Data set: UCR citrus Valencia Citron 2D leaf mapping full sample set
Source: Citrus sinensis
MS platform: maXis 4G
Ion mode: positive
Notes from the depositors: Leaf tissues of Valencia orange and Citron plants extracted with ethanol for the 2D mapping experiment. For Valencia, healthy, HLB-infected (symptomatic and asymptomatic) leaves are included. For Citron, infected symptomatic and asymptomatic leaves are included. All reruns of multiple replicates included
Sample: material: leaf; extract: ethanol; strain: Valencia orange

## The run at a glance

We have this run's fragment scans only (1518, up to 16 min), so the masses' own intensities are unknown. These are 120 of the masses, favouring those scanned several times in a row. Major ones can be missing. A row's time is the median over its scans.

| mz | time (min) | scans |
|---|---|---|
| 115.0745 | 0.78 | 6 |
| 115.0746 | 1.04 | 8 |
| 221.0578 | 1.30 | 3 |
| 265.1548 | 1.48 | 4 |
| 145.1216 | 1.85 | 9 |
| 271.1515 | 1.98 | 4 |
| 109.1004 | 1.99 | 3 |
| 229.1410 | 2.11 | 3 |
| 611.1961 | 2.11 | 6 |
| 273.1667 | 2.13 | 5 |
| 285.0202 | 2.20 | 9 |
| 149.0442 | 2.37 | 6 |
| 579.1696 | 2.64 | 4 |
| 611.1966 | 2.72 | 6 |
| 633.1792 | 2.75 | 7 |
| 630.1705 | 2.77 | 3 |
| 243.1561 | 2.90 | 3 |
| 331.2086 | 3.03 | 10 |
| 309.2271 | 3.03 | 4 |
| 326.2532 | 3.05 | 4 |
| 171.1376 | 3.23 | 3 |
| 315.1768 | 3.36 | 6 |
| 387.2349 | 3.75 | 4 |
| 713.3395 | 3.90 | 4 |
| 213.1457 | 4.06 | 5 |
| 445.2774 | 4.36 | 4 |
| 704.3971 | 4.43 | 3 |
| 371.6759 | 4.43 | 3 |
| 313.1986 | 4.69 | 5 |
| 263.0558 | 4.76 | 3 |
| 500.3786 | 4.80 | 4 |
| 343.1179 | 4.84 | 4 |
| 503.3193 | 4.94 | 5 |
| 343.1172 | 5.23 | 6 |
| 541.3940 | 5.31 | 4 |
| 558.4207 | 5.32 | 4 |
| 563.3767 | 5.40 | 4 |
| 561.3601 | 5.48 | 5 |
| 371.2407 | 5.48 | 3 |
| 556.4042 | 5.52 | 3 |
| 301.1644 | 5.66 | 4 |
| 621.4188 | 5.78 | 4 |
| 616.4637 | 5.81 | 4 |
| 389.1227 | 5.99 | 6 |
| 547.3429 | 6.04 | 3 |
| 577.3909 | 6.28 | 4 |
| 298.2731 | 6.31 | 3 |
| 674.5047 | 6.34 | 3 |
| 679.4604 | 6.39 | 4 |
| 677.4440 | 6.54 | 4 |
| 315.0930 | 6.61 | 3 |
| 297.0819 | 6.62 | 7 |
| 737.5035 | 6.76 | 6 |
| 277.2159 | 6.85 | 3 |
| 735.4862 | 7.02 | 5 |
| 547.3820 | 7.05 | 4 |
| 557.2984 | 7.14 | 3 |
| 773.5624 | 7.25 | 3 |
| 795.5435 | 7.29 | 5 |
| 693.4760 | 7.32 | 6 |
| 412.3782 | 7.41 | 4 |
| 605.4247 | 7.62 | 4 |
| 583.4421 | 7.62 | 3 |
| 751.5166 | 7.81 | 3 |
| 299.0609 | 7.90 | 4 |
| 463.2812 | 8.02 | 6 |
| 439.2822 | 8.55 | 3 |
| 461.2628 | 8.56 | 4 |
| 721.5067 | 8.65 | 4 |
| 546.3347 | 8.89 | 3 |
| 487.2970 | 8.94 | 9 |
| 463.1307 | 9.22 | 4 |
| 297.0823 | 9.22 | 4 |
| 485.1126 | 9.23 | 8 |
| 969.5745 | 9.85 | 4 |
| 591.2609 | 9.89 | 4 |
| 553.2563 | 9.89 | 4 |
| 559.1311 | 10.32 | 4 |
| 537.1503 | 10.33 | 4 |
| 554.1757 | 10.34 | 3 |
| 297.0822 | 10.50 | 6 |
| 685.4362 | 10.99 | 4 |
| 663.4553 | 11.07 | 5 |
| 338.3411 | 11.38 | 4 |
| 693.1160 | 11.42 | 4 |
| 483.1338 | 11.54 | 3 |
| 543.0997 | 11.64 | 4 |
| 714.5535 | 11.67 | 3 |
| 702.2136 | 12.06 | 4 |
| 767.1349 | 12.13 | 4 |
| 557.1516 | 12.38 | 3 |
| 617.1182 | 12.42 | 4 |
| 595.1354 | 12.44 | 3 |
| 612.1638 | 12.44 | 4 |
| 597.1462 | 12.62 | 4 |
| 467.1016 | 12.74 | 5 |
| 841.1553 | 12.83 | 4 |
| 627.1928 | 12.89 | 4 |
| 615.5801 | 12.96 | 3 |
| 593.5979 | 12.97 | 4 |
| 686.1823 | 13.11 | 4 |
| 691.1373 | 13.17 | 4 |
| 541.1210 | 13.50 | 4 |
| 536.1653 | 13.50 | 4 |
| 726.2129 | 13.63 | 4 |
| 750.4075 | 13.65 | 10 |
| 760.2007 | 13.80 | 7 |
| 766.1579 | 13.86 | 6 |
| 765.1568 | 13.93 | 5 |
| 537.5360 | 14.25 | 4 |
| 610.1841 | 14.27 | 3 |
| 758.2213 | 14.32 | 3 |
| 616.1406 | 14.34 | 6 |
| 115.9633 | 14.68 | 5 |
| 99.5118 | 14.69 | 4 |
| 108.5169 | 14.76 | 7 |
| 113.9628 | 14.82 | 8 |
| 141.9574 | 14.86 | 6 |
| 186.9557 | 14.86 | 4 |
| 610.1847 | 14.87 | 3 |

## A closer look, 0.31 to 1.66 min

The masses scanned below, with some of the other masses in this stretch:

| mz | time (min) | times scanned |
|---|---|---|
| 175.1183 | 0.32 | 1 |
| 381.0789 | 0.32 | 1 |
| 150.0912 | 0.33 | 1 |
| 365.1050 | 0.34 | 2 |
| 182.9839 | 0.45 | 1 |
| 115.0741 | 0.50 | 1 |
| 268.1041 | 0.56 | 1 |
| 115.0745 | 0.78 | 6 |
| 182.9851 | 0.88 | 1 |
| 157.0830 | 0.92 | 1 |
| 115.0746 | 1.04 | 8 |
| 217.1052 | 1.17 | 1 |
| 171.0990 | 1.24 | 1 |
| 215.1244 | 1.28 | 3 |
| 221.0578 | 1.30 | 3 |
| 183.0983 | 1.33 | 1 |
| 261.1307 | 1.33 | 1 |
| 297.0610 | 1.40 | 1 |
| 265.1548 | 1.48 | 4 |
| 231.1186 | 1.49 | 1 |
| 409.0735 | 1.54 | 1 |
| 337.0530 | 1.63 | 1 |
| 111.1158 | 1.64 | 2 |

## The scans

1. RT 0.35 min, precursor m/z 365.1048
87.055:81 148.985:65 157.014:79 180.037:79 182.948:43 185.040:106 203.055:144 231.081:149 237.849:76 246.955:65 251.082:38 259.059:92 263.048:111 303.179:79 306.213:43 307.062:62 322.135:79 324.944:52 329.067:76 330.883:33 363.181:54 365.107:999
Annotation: Tentative composition C12H22NaO11+. A better scan would help confirm this.

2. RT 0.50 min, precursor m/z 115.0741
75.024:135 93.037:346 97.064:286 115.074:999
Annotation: Ion C6H11O2+, likely [M+H]+ of C6H10O2; structure open.

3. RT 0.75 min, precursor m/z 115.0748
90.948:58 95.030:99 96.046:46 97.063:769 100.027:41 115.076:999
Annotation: Ion C6H11O2+, likely [M+H]+ of C6H10O2; structure open.
Ranked candidates for C6H10O2 [M+H]+: 30% Gamma-Caprolactone, CCC1CCC(=O)O1 | 70% not listed
Annotated peaks: m/z 97.063 C6H9O+ loss of H2O | m/z 115.076 precursor

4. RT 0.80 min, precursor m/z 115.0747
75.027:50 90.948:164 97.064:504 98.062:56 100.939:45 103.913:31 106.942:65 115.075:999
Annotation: Ion C6H11O2+, likely [M+H]+ of C6H10O2; structure open. A better scan would help confirm this.
Ranked candidates for C6H10O2 [M+H]+: 28% Caprolactone, O=C1CCCCCO1 | 4% 5-Hexanolide, CC1CCCC(=O)O1 | 4% Hexane-2,5-dione, CC(=O)CCC(C)=O | 3% Gamma-Caprolactone, CCC1CCC(=O)O1 | 61% not listed
Annotated peaks: m/z 97.064 C6H9O+ loss of H2O | m/z 115.075 precursor

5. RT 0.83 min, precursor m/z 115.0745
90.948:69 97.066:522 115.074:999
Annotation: Ion C6H11O2+, likely [M+H]+ of C6H10O2; structure open.
Ranked candidates for C6H10O2 [M+H]+: 18% Hexane-2,5-dione, CC(=O)CCC(C)=O | 4% 5-Hexanolide, CC1CCCC(=O)O1 | 3% Gamma-Caprolactone, CCC1CCC(=O)O1 | 75% not listed
Annotated peaks: m/z 97.066 C6H9O+ loss of H2O | m/z 115.074 precursor

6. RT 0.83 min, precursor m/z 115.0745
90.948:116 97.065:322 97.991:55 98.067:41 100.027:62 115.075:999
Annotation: Ion C6H11O2+, likely [M+H]+ of C6H10O2; structure open. A better scan would help confirm this.
Ranked candidates for C6H10O2 [M+H]+: 28% Caprolactone, O=C1CCCCCO1 | 4% 5-Hexanolide, CC1CCCC(=O)O1 | 4% Hexane-2,5-dione, CC(=O)CCC(C)=O | 3% Gamma-Caprolactone, CCC1CCC(=O)O1 | 61% not listed
Annotated peaks: m/z 97.065 C6H9O+ loss of H2O | m/z 115.075 precursor

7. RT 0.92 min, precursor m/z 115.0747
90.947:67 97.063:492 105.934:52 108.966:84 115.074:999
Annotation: Ion C6H11O2+, likely [M+H]+ of C6H10O2; structure open.
Ranked candidates for C6H10O2 [M+H]+: 30% Gamma-Caprolactone, CCC1CCC(=O)O1 | 70% not listed
Annotated peaks: m/z 97.063 C6H9O+ loss of H2O | m/z 115.074 precursor

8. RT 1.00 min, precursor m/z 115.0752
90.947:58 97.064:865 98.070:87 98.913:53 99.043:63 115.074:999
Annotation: Ion C6H11O2+, likely [M+H]+ of C6H10O2; structure open.
Ranked candidates for C6H10O2 [M+H]+: 18% Hexane-2,5-dione, CC(=O)CCC(C)=O | 4% 5-Hexanolide, CC1CCCC(=O)O1 | 3% Gamma-Caprolactone, CCC1CCC(=O)O1 | 75% not listed
Annotated peaks: m/z 97.064 C6H9O+ loss of H2O | m/z 99.043 C5H7O2+ loss of CH4 | m/z 115.074 precursor

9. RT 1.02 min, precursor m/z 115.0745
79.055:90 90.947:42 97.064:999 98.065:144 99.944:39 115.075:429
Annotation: Ion C6H11O2+, likely [M+H]+ of C6H10O2; structure open.
Ranked candidates for C6H10O2 [M+H]+: 18% Hexane-2,5-dione, CC(=O)CCC(C)=O | 4% 5-Hexanolide, CC1CCCC(=O)O1 | 3% Gamma-Caprolactone, CCC1CCC(=O)O1 | 75% not listed
Annotated peaks: m/z 79.055 C6H7+ loss of 2 H2O | m/z 97.064 C6H9O+ loss of H2O | m/z 115.075 precursor

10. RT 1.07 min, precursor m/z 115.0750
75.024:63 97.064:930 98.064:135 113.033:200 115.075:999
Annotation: Ion C6H11O2+, likely [M+H]+ of C6H10O2; structure open.
Annotated peaks: m/z 97.064 C6H9O+ loss of H2O | m/z 115.075 precursor

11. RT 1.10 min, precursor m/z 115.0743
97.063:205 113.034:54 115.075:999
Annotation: The ion is C6H11O2+. A better scan would help confirm this.

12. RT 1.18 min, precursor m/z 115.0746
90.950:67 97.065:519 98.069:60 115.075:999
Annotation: Ion C6H11O2+, likely [M+H]+ of C6H10O2; structure open.
Ranked candidates for C6H10O2 [M+H]+: 18% Hexane-2,5-dione, CC(=O)CCC(C)=O | 4% 5-Hexanolide, CC1CCCC(=O)O1 | 3% Gamma-Caprolactone, CCC1CCC(=O)O1 | 75% not listed
Annotated peaks: m/z 97.065 C6H9O+ loss of H2O | m/z 115.075 precursor

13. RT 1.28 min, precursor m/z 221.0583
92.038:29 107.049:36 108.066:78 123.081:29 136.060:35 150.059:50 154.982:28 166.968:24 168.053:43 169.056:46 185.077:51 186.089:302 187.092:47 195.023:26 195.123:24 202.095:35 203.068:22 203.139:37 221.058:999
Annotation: The ion is C10H10ClN4+. A better scan would help confirm this.

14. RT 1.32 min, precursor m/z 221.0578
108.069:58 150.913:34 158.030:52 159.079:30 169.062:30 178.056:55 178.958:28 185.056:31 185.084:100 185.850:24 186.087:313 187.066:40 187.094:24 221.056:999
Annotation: The ion is C10H10ClN4+. A better scan would help confirm this.

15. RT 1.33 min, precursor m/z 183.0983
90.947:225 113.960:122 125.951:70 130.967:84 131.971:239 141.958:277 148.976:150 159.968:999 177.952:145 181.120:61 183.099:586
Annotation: Reads as inorganic or metal-containing ion.

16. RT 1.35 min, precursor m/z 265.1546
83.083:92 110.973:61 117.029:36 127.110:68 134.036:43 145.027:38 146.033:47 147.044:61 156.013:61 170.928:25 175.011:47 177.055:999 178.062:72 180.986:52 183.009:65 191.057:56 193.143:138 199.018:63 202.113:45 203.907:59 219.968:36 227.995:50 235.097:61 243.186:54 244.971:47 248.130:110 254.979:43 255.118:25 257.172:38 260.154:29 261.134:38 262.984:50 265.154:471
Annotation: Ion C14H21N2O3+, likely [M+H]+ of C14H20N2O3; structure open.
Ranked candidates for C14H20N2O3 [M+H]+: 21% Feruloylputrescine, COc1cc(C=CC(=O)NCCCCN)ccc1O | 3% COc1ccc(C=CC(=O)NCCCCN)cc1O | 76% not listed
Annotated peaks: m/z 127.110 C8H15O+ | m/z 147.044 C9H7O2+ | m/z 177.055 C10H9O3+ loss of C4H12N2 | m/z 265.154 precursor

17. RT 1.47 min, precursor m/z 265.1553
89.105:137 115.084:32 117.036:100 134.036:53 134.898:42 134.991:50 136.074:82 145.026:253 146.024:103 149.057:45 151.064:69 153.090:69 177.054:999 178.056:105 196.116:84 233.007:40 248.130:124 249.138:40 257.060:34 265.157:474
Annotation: [M+H]+ of C14H20N2O3, probably Feruloylputrescine, COc1cc(C=CC(=O)NCCCCN)ccc1O. A better scan would help confirm this.
Ranked candidates for C14H20N2O3 [M+H]+: 72% Feruloylputrescine, COc1cc(C=CC(=O)NCCCCN)ccc1O | 7% COc1ccc(C=CC(=O)NCCCCN)cc1O | 21% not listed
Annotated peaks: m/z 153.090 C9H13O2+ | m/z 177.054 C10H9O3+ feruloyl acylium | m/z 265.157 precursor

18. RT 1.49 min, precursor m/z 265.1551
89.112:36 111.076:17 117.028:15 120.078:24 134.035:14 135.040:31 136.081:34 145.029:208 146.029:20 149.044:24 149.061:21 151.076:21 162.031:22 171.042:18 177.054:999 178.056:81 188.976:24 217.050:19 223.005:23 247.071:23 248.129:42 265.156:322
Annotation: C14H20N2O3, seen as [M+H]+; assigned to Feruloylputrescine, COc1cc(C=CC(=O)NCCCCN)ccc1O. Class: Cinnamic acids and derivatives.
Ranked candidates for C14H20N2O3 [M+H]+: 97% Feruloylputrescine, COc1cc(C=CC(=O)NCCCCN)ccc1O | 3% not listed
Annotated peaks: m/z 145.029 C9H5O2+ | m/z 177.054 C10H9O3+ feruloyl acylium | m/z 248.129 C14H18NO3+ loss of NH3 | m/z 265.156 precursor

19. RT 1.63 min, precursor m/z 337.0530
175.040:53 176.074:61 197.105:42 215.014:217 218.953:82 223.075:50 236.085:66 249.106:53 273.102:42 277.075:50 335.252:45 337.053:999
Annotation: The ion is C13H14NaO9+. Another ion of the same compound would help confirm this.

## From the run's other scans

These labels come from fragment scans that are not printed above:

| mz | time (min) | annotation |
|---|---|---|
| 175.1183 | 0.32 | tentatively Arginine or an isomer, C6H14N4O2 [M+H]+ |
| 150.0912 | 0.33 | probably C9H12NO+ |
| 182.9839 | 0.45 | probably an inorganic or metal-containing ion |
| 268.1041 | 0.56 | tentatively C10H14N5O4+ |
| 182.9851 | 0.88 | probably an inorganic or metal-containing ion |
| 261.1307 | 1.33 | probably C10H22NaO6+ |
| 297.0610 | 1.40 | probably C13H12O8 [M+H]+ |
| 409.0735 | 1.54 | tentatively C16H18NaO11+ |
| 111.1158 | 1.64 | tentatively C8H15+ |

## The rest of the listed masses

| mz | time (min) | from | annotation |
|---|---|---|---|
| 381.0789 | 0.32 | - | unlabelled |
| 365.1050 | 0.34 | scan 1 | tentatively C12H22NaO11+ |
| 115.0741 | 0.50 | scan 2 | probably C6H10O2 [M+H]+ |
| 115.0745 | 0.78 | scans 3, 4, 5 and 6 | probably C6H10O2 [M+H]+ |
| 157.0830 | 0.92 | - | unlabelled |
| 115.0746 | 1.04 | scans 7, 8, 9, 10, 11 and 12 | probably C6H10O2 [M+H]+ |
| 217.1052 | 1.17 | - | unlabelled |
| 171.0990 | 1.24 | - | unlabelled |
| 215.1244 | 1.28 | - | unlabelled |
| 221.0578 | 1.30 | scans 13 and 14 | probably C10H10ClN4+ |
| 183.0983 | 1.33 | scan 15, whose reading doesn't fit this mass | unlabelled |
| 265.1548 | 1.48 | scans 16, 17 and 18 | likely Feruloylputrescine, C14H20N2O3 [M+H]+ |
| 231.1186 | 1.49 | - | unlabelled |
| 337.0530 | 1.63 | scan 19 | probably C13H14NaO9+ |